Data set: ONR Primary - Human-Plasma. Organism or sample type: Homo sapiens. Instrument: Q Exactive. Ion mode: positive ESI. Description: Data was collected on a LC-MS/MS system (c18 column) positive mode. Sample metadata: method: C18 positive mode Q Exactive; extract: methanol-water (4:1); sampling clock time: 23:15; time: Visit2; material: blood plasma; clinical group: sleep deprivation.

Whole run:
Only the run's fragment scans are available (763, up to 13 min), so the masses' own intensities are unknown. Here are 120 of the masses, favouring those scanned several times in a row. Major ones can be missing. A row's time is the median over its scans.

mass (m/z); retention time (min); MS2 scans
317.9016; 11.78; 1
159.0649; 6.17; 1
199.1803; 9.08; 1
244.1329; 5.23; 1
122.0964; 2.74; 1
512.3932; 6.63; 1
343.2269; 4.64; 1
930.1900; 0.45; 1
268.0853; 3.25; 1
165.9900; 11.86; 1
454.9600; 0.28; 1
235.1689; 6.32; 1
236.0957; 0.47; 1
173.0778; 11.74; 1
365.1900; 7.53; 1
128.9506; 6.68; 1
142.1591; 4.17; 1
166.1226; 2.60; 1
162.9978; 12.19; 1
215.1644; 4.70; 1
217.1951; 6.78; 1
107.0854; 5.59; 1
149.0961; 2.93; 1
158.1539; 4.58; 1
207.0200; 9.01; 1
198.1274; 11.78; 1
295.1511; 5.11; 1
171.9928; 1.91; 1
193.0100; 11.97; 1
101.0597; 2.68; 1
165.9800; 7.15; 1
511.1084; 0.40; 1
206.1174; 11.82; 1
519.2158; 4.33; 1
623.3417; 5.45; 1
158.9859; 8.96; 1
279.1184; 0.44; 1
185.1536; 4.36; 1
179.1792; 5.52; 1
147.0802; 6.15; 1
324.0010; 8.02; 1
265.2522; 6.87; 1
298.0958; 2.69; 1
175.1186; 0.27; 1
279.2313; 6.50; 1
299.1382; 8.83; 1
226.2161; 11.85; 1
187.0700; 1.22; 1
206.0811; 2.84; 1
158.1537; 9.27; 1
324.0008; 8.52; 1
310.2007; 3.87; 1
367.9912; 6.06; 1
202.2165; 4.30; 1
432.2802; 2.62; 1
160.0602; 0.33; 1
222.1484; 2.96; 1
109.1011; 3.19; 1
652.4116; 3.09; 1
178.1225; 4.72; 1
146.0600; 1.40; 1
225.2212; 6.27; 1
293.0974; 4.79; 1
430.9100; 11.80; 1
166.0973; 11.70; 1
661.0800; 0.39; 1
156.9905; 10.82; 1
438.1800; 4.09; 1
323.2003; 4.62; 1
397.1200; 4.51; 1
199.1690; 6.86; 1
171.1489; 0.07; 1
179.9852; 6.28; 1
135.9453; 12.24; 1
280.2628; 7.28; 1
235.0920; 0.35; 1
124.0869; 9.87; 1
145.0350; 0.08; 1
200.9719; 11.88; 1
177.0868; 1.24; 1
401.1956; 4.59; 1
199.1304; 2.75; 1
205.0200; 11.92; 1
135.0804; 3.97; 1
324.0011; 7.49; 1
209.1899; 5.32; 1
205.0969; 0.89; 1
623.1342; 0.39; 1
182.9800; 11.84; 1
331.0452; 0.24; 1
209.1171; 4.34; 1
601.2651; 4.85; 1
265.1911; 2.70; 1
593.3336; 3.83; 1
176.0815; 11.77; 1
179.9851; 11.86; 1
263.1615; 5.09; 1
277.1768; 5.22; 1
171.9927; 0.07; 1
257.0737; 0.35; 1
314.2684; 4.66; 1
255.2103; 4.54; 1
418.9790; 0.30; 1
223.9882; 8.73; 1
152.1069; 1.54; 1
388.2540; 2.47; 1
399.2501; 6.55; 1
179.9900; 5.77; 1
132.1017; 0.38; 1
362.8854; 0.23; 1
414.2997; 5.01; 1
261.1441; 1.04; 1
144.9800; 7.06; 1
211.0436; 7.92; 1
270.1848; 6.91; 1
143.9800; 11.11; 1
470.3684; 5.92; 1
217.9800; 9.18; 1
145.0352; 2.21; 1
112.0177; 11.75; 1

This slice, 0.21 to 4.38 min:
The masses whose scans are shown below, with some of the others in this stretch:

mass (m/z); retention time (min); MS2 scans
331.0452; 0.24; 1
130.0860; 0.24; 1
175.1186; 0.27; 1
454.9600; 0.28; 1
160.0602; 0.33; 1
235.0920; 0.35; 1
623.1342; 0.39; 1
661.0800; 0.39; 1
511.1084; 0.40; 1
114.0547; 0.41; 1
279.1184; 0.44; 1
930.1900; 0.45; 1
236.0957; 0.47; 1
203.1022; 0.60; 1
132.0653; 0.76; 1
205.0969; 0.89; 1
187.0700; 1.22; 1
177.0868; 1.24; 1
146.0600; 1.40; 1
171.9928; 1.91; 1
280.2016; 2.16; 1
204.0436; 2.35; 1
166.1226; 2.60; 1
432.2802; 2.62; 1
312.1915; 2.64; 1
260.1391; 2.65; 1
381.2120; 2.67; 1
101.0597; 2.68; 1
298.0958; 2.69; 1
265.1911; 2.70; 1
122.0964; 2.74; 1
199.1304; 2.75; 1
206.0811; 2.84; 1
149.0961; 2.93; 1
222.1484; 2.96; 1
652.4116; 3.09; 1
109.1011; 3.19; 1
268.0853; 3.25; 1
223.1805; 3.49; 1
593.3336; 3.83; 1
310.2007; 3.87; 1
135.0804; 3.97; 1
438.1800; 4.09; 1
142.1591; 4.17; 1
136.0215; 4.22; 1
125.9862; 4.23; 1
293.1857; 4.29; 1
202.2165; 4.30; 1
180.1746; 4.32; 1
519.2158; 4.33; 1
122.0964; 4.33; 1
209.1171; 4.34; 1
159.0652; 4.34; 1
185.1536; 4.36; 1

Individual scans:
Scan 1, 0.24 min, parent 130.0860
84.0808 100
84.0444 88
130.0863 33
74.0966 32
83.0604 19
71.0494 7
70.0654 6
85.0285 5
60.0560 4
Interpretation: Ion formula C6H12NO2+; adduct and structure open. Likely class: Carboxylic acids and derivatives.
Annotated peaks:
  70.0654 C4H8N+ loss of C2H4O2
  71.0494 C4H7O+ loss of C2H5NO
  74.0966 C4H12N+ loss of C2O2
  84.0444 C4H6NO+ loss of C2H6O
  84.0808 C5H10N+ loss of CH2O2
  85.0285 C4H5O2+ loss of C2H7N
  130.0863 precursor

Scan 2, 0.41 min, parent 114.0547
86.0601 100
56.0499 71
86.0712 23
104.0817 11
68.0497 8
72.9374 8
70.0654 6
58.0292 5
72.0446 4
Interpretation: Ion formula C5H8NO2+; adduct and structure open.
Annotated peaks:
  56.0499 C3H6N+ loss of C2H2O2
  58.0292 C2H4NO+ loss of C3H4O
  68.0497 C4H6N+ loss of CH2O2
  70.0654 C4H8N+ loss of CO2
  72.0446 C3H6NO+ loss of C2H2O
  86.0601 C4H8NO+ loss of CO

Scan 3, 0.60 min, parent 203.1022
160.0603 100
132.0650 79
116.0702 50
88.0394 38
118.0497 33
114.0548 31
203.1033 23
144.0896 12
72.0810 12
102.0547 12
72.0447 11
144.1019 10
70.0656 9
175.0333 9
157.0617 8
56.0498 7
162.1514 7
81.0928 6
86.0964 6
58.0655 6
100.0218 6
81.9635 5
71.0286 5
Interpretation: Ion formula C8H15N2O4+; adduct and structure open.
Annotated peaks:
  56.0498 C3H6N+
  58.0655 C3H8N+
  70.0656 C4H8N+
  72.0447 C3H6NO+
  72.0810 C4H10N+
  86.0964 C5H12N+
  88.0394 C3H6NO2+
  102.0547 C4H8NO2+
  114.0548 C5H8NO2+ loss of C3H7NO2
  116.0702 C5H10NO2+ loss of C3H5NO2
  118.0497 C4H8NO3+ loss of C4H7NO
  132.0650 C5H10NO3+ loss of C3H5NO
  144.1019 C7H14NO2+ loss of CHNO2
  160.0603 C6H10NO4+ loss of C2H5N
  203.1033 precursor

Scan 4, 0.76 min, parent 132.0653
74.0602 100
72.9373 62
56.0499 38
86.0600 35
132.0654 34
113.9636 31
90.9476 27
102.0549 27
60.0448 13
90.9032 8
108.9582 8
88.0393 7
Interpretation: Ion formula C5H10NO3+; adduct and structure open.
Annotated peaks:
  56.0499 C3H6N+ loss of C2H4O3
  60.0448 C2H6NO+ loss of C3H4O2
  74.0602 C3H8NO+ loss of C2H2O2
  86.0600 C4H8NO+ loss of CH2O2
  88.0393 C3H6NO2+ loss of C2H4O
  102.0549 C4H8NO2+ loss of CH2O
  132.0654 precursor

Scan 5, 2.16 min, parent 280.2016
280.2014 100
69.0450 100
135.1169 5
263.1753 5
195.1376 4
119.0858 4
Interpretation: Tentative composition C15H26N3O2+.
Annotated peaks:
  69.0450 C3H5N2+
  119.0858 C9H11+
  135.1169 C10H15+
  195.1376 C12H19O2+ loss of C3H7N3
  263.1753 C15H23N2O2+ loss of NH3
  280.2014 precursor

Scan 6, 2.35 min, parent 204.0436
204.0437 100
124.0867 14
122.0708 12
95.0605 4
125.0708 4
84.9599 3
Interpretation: C6H10N3O3S+; most likely C6H9N3O3S as [M+H]+. No structure assigned.
Annotated peaks:
  95.0605 C5H7N2+
  122.0708 C6H8N3+ loss of H2O3S
  124.0867 C6H10N3+ loss of SO3
  125.0708 C6H9N2O+ loss of HNO2S
  204.0437 precursor

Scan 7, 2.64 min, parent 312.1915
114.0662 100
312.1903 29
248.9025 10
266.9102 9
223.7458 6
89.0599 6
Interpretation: Tentative composition C15H26N3O4+.
Annotated peaks:
  114.0662 C4H8N3O+
  312.1903 precursor
Structure candidates for C15H22N2O4 [M+NH4]+, most likely first:
  troxipide, COc1cc(C(=O)NC2CCCNC2)cc(OC)c1OC 0.27
  not listed 0.73

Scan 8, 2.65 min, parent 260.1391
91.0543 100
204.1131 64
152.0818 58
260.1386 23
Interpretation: C14H18N3O2+; most likely C14H17N3O2 as [M+H]+. No structure assigned.
Annotated peaks:
  91.0543 C7H7+
  152.0818 C7H10N3O+
  204.1131 C11H14N3O+ loss of C3H4O
  260.1386 precursor
Structure candidates for C14H17N3O2 [M+H]+, most likely first:
  N-methyl-N-(2-phenylmethoxyethyl)-1H-pyrazole-5-carboxamide, CN(CCOCc1ccccc1)C(=O)c1ccn[nH]1 0.12
  not listed 0.88

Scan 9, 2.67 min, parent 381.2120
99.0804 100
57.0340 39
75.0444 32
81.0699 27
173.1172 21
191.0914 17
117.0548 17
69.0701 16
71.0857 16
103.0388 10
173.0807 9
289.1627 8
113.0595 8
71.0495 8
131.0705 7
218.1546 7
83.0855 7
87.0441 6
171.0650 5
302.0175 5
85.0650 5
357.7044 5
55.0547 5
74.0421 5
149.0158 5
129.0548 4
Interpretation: Candidate ion formulas, none certain: C17H33O9+ 0.77. Top candidate: [M+H]+ of C17H32O9. Assuming C17H33O9+: fragments: 191.0914 C8H15O5+, 173.1172 C9H17O3+, 173.0807 C8H13O4+, 171.0650 C8H11O4+, 131.0705 C6H11O3+, 129.0548 C6H9O3+, 117.0548 C5H9O3+, 113.0595 C6H9O2+, 103.0388 C4H7O3+, 99.0804 C6H11O+, 87.0441 C4H7O2+, 85.0650 C5H9O+, 83.0855 C6H11+, 81.0699 C6H9+, 75.0444 C3H7O2+, 71.0857 C5H11+, 71.0495 C4H7O+, 69.0701 C5H9+, 57.0340 C3H5O+, 55.0547 C4H7+.

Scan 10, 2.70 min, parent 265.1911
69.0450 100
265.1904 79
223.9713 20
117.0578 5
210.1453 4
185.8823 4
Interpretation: Tentative composition C15H25N2O2+.
Annotated peaks:
  69.0450 C3H5N2+
  265.1904 precursor

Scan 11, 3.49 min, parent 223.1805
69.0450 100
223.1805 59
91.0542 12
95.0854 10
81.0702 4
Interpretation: C13H23N2O+; most likely C13H22N2O as [M+H]+. No structure assigned.
Annotated peaks:
  69.0450 C3H5N2+
  81.0702 C6H9+
  91.0542 C7H7+
  95.0854 C7H11+
  223.1805 precursor
Structure candidates for C13H22N2O [M+H]+, most likely first:
  1-imidazol-1-yldecan-1-one, CCCCCCCCCC(=O)n1ccnc1 0.09
  5-imidazol-1-yl-5-methyl-2-propan-2-ylcyclohexan-1-ol, CC(C)C1CCC(C)(n2ccnc2)CC1O 0.04
  not listed 0.87

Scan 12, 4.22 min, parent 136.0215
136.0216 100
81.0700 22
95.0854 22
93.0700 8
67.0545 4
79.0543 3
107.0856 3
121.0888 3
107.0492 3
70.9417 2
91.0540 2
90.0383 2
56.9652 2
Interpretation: Tentative composition C7H6NS+.

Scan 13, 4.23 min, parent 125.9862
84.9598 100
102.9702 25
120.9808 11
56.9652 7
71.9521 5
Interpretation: Likely calcium adduct ion: CaC3H4NO2+.

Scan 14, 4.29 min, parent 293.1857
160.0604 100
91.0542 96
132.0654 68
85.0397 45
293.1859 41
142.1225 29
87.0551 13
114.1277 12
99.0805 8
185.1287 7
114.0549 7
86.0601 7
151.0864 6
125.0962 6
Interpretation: Low-mass fragments fit 151.0864 C8H11N2O+, 142.1225 C8H16NO+, 132.0654 C5H10NO3+, 125.0962 C8H13O+, 114.1277 C7H16N+, 114.0549 C5H8NO2+, 99.0805 C6H11O+, 91.0542 C7H7+, 87.0551 C3H7N2O+, 86.0601 C4H8NO+, 85.0397 C3H5N2O+. Often a marker: 91.0542 (benzyl or tropylium); isomers are possible.

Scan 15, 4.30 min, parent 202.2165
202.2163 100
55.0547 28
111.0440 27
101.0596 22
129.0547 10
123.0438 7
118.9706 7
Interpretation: Tentative composition C12H28NO+.

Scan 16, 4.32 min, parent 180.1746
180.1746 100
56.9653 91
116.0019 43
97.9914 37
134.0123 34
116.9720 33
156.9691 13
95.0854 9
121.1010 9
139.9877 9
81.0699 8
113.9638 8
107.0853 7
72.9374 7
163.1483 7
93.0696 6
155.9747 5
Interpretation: Ion formula C12H22N+; adduct and structure open. Possibly formed in the source. Some main peaks are unassigned, so the spectrum may be mixed.

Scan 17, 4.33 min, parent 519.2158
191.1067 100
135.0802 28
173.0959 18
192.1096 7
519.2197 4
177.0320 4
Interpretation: Candidate ion formulas, none certain: C26H35N2O7S+ 0.23.

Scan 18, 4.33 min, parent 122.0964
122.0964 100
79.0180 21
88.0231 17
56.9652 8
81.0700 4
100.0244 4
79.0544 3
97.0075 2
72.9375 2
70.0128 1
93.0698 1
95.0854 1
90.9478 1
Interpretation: Ion formula C8H12N+; adduct and structure open.

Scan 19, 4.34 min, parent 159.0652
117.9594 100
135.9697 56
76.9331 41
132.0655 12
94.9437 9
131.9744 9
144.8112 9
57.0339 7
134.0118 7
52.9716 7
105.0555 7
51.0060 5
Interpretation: Likely inorganic or metal-containing ion.

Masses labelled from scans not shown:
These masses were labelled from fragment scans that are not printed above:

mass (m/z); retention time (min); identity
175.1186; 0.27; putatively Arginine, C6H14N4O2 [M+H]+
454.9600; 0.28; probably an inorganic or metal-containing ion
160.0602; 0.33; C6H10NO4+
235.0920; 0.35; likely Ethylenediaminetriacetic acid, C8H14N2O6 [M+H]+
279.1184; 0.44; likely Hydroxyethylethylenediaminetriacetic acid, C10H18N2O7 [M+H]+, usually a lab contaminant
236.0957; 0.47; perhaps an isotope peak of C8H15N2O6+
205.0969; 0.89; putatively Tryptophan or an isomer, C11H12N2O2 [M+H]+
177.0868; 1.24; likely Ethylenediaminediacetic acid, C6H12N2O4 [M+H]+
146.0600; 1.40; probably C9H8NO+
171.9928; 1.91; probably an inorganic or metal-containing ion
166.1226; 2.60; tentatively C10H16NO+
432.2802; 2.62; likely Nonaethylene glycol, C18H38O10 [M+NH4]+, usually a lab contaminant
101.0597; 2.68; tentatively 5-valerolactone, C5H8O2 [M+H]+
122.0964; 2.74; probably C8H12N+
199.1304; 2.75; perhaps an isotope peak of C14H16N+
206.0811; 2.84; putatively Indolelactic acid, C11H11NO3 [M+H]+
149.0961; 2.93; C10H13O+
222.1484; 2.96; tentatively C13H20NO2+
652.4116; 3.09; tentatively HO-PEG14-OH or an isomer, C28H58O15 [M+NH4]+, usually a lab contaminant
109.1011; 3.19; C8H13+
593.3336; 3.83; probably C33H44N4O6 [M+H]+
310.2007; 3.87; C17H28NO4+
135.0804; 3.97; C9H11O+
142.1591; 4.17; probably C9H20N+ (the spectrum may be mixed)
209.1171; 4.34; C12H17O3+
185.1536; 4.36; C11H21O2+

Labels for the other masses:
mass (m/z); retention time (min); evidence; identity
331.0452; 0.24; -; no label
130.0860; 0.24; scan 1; C6H12NO2+
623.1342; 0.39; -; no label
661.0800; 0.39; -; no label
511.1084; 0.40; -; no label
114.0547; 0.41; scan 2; C5H8NO2+
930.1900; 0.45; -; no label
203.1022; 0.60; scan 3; C8H15N2O4+
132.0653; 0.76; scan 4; C5H10NO3+
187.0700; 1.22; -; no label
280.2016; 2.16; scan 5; tentatively C15H26N3O2+
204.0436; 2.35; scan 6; probably C6H9N3O3S [M+H]+
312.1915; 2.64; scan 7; tentatively C15H26N3O4+
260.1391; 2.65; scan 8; probably C14H17N3O2 [M+H]+
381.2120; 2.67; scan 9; no label
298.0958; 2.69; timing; probably [M+K]+ of the molecule that gives 260.1391 (C14H17N3O2)
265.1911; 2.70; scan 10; tentatively C15H25N2O2+
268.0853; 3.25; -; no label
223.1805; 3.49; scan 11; probably C13H22N2O [M+H]+
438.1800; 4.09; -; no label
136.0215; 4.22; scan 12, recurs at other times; tentatively C7H6NS+ (perhaps background, or a peak's tail)
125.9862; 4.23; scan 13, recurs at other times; probably a calcium adduct ion (perhaps background, or a peak's tail)
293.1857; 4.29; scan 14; no label
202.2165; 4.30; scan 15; tentatively C12H28NO+
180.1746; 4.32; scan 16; probably C12H22N+ (the spectrum may be mixed)
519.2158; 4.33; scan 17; no label
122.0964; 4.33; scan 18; probably C8H12N+
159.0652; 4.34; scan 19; probably an inorganic or metal-containing ion

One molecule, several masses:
- At 2.65 min, 2 masses probably come from one molecule, C14H17N3O2: 260.1391 [M+H]+ and 298.0958 [M+K]+.